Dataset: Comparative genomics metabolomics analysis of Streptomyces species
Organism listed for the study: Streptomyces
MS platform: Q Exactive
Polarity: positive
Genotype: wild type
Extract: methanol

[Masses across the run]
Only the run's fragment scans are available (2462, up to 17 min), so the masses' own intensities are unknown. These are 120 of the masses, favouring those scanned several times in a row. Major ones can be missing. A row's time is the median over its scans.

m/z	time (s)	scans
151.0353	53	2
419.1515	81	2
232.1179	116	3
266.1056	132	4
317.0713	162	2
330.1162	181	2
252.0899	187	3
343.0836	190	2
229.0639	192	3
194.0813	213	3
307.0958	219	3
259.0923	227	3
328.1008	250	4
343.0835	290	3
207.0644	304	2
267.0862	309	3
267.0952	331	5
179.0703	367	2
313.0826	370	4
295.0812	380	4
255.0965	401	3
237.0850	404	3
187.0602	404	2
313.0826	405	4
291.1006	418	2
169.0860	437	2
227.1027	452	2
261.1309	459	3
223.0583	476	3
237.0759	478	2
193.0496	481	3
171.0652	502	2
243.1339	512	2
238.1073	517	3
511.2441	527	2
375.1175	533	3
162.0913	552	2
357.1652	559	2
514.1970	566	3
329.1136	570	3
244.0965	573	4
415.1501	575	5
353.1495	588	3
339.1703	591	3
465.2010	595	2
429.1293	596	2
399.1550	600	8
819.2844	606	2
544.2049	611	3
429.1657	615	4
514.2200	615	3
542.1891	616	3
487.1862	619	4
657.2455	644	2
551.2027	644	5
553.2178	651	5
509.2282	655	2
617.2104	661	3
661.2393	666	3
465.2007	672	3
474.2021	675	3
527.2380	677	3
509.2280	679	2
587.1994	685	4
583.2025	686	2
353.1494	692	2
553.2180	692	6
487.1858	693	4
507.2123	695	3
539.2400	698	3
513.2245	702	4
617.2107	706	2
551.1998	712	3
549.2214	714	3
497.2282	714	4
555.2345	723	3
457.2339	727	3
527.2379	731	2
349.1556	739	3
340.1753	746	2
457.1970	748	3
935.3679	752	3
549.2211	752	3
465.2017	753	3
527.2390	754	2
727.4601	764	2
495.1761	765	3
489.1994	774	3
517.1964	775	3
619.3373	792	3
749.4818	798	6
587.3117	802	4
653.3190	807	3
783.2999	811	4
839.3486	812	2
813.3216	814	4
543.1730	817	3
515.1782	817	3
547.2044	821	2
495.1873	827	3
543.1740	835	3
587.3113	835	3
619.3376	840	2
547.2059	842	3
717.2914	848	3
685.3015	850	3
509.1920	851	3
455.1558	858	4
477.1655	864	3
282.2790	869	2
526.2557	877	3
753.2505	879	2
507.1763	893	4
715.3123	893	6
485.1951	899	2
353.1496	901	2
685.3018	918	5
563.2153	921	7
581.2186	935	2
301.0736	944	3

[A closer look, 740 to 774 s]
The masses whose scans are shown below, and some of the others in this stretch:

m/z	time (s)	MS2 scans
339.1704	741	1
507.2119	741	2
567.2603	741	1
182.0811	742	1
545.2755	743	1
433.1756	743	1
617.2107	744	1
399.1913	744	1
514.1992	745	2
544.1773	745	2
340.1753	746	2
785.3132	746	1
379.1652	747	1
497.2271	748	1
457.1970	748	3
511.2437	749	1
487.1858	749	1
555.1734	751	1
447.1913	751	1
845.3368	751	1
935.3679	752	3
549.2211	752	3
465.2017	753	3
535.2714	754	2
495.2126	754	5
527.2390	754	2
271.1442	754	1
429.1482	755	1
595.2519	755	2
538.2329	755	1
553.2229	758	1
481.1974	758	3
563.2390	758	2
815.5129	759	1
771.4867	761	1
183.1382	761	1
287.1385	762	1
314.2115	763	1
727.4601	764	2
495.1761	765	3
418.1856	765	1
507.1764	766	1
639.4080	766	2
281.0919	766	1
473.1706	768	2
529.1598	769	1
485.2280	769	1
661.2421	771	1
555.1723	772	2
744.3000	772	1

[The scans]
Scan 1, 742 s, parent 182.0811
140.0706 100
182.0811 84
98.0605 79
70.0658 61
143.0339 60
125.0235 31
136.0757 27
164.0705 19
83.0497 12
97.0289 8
The ion is C9H12NO3+. Estimated probability 0.99.
Peak assignments: 70.0658: C4H8N+; 83.0497: C5H7O+; 97.0289: C5H5O2+; 98.0605: C5H8NO+; 125.0235: C6H5O3+; 136.0757: C8H10NO+; 140.0706: C7H10NO2+; 164.0705: C9H10NO2+; 182.0811: precursor

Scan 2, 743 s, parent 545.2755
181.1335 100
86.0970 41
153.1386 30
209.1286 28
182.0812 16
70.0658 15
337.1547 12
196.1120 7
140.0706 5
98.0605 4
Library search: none. Formula candidates: C31H37N4O5+, score 0.11. Fragments with one fitting formula: 153.1386 C9H17N2+, 86.0970 C5H12N+.

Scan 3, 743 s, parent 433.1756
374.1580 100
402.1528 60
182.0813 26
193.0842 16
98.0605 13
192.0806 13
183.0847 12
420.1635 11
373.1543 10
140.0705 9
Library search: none. Formula: undetermined. Fragments with one fitting formula: 140.0705 C7H10NO2+, 98.0605 C5H8NO+.

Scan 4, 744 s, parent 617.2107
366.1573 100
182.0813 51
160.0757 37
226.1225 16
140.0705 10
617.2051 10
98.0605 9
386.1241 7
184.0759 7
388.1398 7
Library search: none. Formula: undetermined. Fragments with one fitting formula: 160.0757 C10H10NO+, 140.0705 C7H10NO2+, 98.0605 C5H8NO+.

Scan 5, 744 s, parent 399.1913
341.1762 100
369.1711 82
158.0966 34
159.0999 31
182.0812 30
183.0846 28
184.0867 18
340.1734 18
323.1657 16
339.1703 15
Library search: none. Formula candidates: C22H27N2O5+, score 0.72. If right, neutral C22H26N2O5, [M+H]+. If C22H27N2O5+: fragments: 341.1762 C21H25O4+, 339.1703 C20H23N2O3+, 323.1657 C21H23O3+, 182.0812 C9H12NO3+, 158.0966 C11H12N+. Mass differences fit C2H4O2 to 339.1703.

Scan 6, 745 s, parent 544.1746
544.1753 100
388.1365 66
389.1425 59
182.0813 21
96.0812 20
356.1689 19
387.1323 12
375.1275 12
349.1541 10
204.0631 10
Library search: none. Formula: undetermined. Fragments with one fitting formula: 96.0812 C6H10N+.

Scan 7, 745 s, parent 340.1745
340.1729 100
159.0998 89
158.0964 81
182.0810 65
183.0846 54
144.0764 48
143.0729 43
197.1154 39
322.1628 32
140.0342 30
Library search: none. Formula: undetermined. Fragments with one fitting formula: 158.0964 C11H12N+, 140.0342 C6H6NO3+.

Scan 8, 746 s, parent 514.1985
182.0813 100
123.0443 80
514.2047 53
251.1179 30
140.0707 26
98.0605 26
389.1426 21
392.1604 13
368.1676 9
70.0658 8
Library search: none. Formula: undetermined. Fragments with one fitting formula: 140.0707 C7H10NO2+, 123.0443 C7H7O2+, 98.0605 C5H8NO+.

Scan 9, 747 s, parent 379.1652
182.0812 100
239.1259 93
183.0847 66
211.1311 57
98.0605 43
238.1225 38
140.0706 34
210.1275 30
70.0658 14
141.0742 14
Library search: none. Formula: undetermined. Fragments with one fitting formula: 140.0706 C7H10NO2+, 98.0605 C5H8NO+.

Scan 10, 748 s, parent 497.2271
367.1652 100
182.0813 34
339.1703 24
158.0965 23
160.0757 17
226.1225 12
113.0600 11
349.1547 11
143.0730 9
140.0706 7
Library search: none. Formula: undetermined. Fragments with one fitting formula: 160.0757 C10H10NO+, 158.0965 C11H12N+, 140.0706 C7H10NO2+, 113.0600 C6H9O2+.

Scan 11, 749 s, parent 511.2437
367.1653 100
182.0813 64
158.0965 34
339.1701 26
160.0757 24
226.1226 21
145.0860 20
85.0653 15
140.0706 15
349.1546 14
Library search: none. Formula candidates: C28H35N2O7+, score 0.88. If right, neutral C28H34N2O7, [M+H]+. If C28H35N2O7+: assigned ions: 367.1653 C21H23N2O4+, 349.1546 C21H21N2O3+, 339.1701 C20H23N2O3+, 226.1226 C15H16NO+, 182.0813 C9H12NO3+, 160.0757 C10H10NO+, 158.0965 C11H12N+, 145.0860 C7H13O3+, 140.0706 C7H10NO2+, 85.0653 C5H9O+.

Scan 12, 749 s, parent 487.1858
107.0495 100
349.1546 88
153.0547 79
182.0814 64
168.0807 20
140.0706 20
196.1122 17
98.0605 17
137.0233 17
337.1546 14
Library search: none. Formula candidates: C28H27N2O6+, score 0.14. Fragments with one fitting formula: 153.0547 C8H9O3+, 140.0706 C7H10NO2+, 137.0233 C7H5O3+, 107.0495 C7H7O+, 98.0605 C5H8NO+.

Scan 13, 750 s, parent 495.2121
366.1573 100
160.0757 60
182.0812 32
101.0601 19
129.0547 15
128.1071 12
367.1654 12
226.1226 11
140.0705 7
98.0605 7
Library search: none. Formula candidates: C27H31N2O7+, score 0.41. Fragments with one fitting formula: 160.0757 C10H10NO+, 140.0705 C7H10NO2+, 129.0547 C6H9O3+, 128.1071 C7H14NO+, 101.0601 C5H9O2+, 98.0605 C5H8NO+.

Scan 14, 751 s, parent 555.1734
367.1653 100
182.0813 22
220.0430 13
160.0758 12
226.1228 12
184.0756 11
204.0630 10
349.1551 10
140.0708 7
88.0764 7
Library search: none. Formula candidates: C29H28N2NaO8+, score 0.16. Fragments with one fitting formula: 140.0708 C7H10NO2+.

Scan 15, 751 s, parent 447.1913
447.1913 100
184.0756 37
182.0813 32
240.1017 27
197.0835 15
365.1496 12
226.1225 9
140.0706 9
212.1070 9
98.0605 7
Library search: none. Formula candidates: C26H27N2O5+, score 0.89; C18H31N4O7S+, score 0.10. If right, neutral C26H26N2O5, [M+H]+. If C26H27N2O5+: fragments: 365.1496 C21H21N2O4+, 240.1017 C15H14NO2+, 226.1225 C15H16NO+, 212.1070 C14H14NO+, 184.0756 C12H10NO+, 182.0813 C9H12NO3+, 140.0706 C7H10NO2+, 98.0605 C5H8NO+.

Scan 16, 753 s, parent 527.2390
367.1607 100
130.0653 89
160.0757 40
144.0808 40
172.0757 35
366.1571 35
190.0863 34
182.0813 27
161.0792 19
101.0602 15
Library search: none. Formula: undetermined. Fragments with one fitting formula: 172.0757 C11H10NO+, 160.0757 C10H10NO+, 144.0808 C10H10N+, 130.0653 C9H8N+, 101.0602 C5H9O2+. Possible markers: 130.0653 (indole methylene).

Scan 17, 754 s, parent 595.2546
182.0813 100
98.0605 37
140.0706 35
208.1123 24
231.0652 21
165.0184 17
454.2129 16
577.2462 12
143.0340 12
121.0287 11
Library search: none. Formula candidates: C34H35N4O6+, score 0.15. Mass differences fit H2O to 577.2462. Fragments with one fitting formula: 143.0340 C6H7O4+, 140.0706 C7H10NO2+, 98.0605 C5H8NO+.

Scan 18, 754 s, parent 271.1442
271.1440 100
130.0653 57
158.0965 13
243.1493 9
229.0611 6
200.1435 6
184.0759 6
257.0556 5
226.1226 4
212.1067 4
The ion is C16H19N2O2+. Estimated probability 0.99.
Peak assignments: 130.0653: C9H8N+; 158.0965: C11H12N+; 184.0759: C12H10NO+; 200.1435: C14H18N+; 212.1067: C14H14NO+; 226.1226: C15H16NO+; 243.1493: C15H19N2O+; 271.1440: precursor

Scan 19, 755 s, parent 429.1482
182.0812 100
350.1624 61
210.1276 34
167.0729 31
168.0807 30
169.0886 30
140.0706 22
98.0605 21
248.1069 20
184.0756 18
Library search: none. Formula candidates: C22H25N2O5S+, score 0.79. If right, neutral C22H24N2O5S, [M+H]+. If C22H25N2O5S+: assigned ions: 248.1069 C17H14NO+, 210.1276 C15H16N+, 184.0756 C12H10NO+, 182.0812 C9H12NO3+, 168.0807 C12H10N+, 140.0706 C7H10NO2+, 98.0605 C5H8NO+.

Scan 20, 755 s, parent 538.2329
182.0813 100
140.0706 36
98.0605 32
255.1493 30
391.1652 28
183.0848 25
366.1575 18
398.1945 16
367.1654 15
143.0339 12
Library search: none. Formula: undetermined. Fragments with one fitting formula: 143.0339 C6H7O4+, 140.0706 C7H10NO2+, 98.0605 C5H8NO+.

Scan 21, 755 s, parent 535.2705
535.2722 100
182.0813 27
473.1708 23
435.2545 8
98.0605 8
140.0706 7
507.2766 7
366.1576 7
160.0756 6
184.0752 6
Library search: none. Formula: undetermined. Mass differences fit CO to 507.2766. Fragments with one fitting formula: 160.0756 C10H10NO+, 140.0706 C7H10NO2+, 98.0605 C5H8NO+.

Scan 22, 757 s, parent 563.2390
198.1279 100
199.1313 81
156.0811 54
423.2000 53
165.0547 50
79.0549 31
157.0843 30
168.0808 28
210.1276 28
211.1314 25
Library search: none. Formula: undetermined. Fragments with one fitting formula: 156.0811 C11H10N+, 79.0549 C6H7+.

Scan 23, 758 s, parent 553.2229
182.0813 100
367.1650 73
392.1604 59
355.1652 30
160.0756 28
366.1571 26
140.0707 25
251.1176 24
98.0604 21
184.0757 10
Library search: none. Formula: undetermined. Fragments with one fitting formula: 160.0756 C10H10NO+, 140.0707 C7H10NO2+, 98.0604 C5H8NO+.

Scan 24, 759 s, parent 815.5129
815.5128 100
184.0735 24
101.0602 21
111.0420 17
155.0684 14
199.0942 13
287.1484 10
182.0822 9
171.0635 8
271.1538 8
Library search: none. Formula: undetermined. Fragments with one fitting formula: 101.0602 C5H9O2+.

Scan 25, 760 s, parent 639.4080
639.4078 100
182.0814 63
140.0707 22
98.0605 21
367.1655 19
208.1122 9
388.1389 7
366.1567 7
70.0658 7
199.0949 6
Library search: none. Formula: undetermined. Fragments with one fitting formula: 140.0707 C7H10NO2+, 98.0605 C5H8NO+.

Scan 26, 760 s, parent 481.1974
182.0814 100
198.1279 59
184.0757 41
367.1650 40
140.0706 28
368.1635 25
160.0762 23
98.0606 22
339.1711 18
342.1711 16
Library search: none. Formula candidates: C26H29N2O7+, score 0.34. Fragments with one fitting formula: 140.0706 C7H10NO2+, 98.0606 C5H8NO+.

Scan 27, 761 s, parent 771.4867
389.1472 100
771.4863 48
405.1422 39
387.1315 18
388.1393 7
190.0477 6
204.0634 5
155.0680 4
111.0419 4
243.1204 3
Tentative composition C39H72NaO13+. Another ion of the same compound would help confirm this.

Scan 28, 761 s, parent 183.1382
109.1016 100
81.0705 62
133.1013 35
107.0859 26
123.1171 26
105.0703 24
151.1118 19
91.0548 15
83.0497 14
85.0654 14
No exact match. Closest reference: 3-hydroxy-4-decenoic acid, CCCCCC=CC(O)CC(=O)O ([M+H-H2O]+ 169.1223), shifted by +14.0157 (+CH2). Ion formula C11H19O2+. Most simply one more CH2 (methylated form or homolog), position undetermined. The scaffold is a hypothesis.
Peak assignments: 81.0705: C6H9+; 83.0497: C5H7O+; 85.0654: C5H9O+; 91.0548: C7H7+; 105.0703: C8H9+; 107.0859: C8H11+; 109.1016: C8H13+; 123.1171: C9H15+; 133.1013: C10H13+; 151.1118: C10H15O+

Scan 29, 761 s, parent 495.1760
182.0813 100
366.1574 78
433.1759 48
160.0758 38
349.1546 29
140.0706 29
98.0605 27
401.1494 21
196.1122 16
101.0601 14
Probably not a sample metabolite as such: calcium adduct ion, CaC16H38NO11Cl+. Estimated probability 0.62.

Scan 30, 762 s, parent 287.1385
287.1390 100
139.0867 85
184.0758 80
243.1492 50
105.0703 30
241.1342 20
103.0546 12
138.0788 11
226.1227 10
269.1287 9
Ion C16H19N2O3+; neutral C16H18N2O3, RDBE 9; structure open.
Peak assignments: 103.0546: C8H7+; 105.0703: C8H9+; 138.0788: C7H10N2O+•; 139.0867: C7H11N2O+; 184.0758: C12H10NO+; 226.1227: C15H16NO+; 241.1342: C15H17N2O+; 243.1492: C15H19N2O+; 269.1287: C16H17N2O2+; 287.1390: precursor

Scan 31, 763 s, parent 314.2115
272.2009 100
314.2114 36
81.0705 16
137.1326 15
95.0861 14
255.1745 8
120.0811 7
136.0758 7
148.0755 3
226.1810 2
The ion is C20H28NO2+. Estimated probability 0.91.
Peak assignments: 81.0705: C6H9+; 95.0861: C7H11+; 120.0811: C8H10N+; 136.0758: C8H10NO+; 137.1326: C10H17+; 255.1745: C18H23O+; 272.2009: C18H26NO+; 314.2114: precursor

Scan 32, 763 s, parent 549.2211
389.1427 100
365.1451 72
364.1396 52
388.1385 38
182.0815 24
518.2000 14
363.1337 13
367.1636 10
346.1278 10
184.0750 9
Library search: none. Formula: undetermined.

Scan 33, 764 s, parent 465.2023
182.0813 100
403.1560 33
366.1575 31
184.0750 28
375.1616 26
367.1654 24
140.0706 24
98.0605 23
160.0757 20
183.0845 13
Tentative composition C26H29N2O6+. This scan alone may not settle the call. Estimated probability 0.75.
Peak assignments: 98.0605: C5H8NO+; 140.0706: C7H10NO2+; 160.0757: C10H10NO+; 182.0813: C9H12NO3+; 366.1575: C21H22N2O4+•; 367.1654: C21H23N2O4+; 403.1560: C25H23O5+

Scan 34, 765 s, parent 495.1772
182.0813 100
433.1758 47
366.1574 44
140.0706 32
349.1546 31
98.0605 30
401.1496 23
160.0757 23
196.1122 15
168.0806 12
Probably not a sample metabolite as such: calcium adduct ion, CaC16H38NO11Cl+. Estimated probability 0.62.

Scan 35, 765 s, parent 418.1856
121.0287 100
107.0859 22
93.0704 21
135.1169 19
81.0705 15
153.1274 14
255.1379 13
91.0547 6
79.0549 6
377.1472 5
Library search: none. Formula candidates: C22H28NO7+, score 0.73. If C22H28NO7+: assigned ions: 255.1379 C17H19O2+, 153.1274 C10H17O+, 135.1169 C10H15+, 121.0287 C7H5O2+, 107.0859 C8H11+, 93.0704 C7H9+, 91.0547 C7H7+, 81.0705 C6H9+, 79.0549 C6H7+.

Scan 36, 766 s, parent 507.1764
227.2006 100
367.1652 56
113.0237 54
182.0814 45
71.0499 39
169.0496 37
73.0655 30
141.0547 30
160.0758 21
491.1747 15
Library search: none. Formula candidates: C27H27N2O8+, score 0.44. Fragments with one fitting formula: 160.0758 C10H10NO+, 141.0547 C7H9O3+, 113.0237 C5H5O3+.

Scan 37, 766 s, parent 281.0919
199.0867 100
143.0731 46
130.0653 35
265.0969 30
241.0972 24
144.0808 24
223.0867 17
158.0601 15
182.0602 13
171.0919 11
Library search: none. Formula candidates: C16H13N2O3+, score 0.79. If right, neutral C16H12N2O3, [M+H]+. If C16H13N2O3+: assigned product ions: 223.0867 C14H11N2O+, 199.0867 C12H11N2O+, 182.0602 C12H8NO+, 158.0601 C10H8NO+, 144.0808 C10H10N+, 130.0653 C9H8N+.

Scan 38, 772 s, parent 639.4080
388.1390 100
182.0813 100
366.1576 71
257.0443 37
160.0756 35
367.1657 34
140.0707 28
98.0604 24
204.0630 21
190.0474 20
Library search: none. Formula: undetermined. Fragments with one fitting formula: 160.0756 C10H10NO+, 140.0707 C7H10NO2+, 98.0604 C5H8NO+.

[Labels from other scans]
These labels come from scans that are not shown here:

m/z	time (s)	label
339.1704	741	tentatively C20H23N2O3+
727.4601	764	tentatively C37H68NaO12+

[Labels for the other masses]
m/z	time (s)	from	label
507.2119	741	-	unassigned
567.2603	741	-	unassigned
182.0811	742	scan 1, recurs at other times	C9H12NO3+ (perhaps background, or a peak's tail)
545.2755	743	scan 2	unassigned
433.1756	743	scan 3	unassigned
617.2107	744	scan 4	unassigned
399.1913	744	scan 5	unassigned
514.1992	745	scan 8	unassigned
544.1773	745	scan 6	unassigned
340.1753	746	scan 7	unassigned
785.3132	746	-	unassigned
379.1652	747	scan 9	unassigned
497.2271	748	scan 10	unassigned
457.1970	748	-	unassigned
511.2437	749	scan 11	unassigned
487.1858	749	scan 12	unassigned
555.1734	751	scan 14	unassigned
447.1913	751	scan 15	unassigned
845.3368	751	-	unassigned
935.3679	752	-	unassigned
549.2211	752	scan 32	unassigned
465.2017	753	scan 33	tentatively C26H29N2O6+
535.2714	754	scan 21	unassigned
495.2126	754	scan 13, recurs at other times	unassigned (perhaps background, or a peak's tail)
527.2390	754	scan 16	unassigned
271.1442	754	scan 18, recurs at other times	C16H19N2O2+ (perhaps background, or a peak's tail)
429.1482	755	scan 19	unassigned
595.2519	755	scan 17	unassigned
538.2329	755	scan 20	unassigned
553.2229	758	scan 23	unassigned
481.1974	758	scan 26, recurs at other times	unassigned (perhaps background, or a peak's tail)
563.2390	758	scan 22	unassigned
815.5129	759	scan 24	unassigned
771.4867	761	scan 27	tentatively C39H72NaO13+
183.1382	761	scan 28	C11H19O2+
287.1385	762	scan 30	C16H19N2O3+
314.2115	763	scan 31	C20H28NO2+
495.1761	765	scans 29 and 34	probably a calcium adduct ion
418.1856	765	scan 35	unassigned
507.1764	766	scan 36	unassigned
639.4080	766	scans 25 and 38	unassigned
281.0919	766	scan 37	unassigned
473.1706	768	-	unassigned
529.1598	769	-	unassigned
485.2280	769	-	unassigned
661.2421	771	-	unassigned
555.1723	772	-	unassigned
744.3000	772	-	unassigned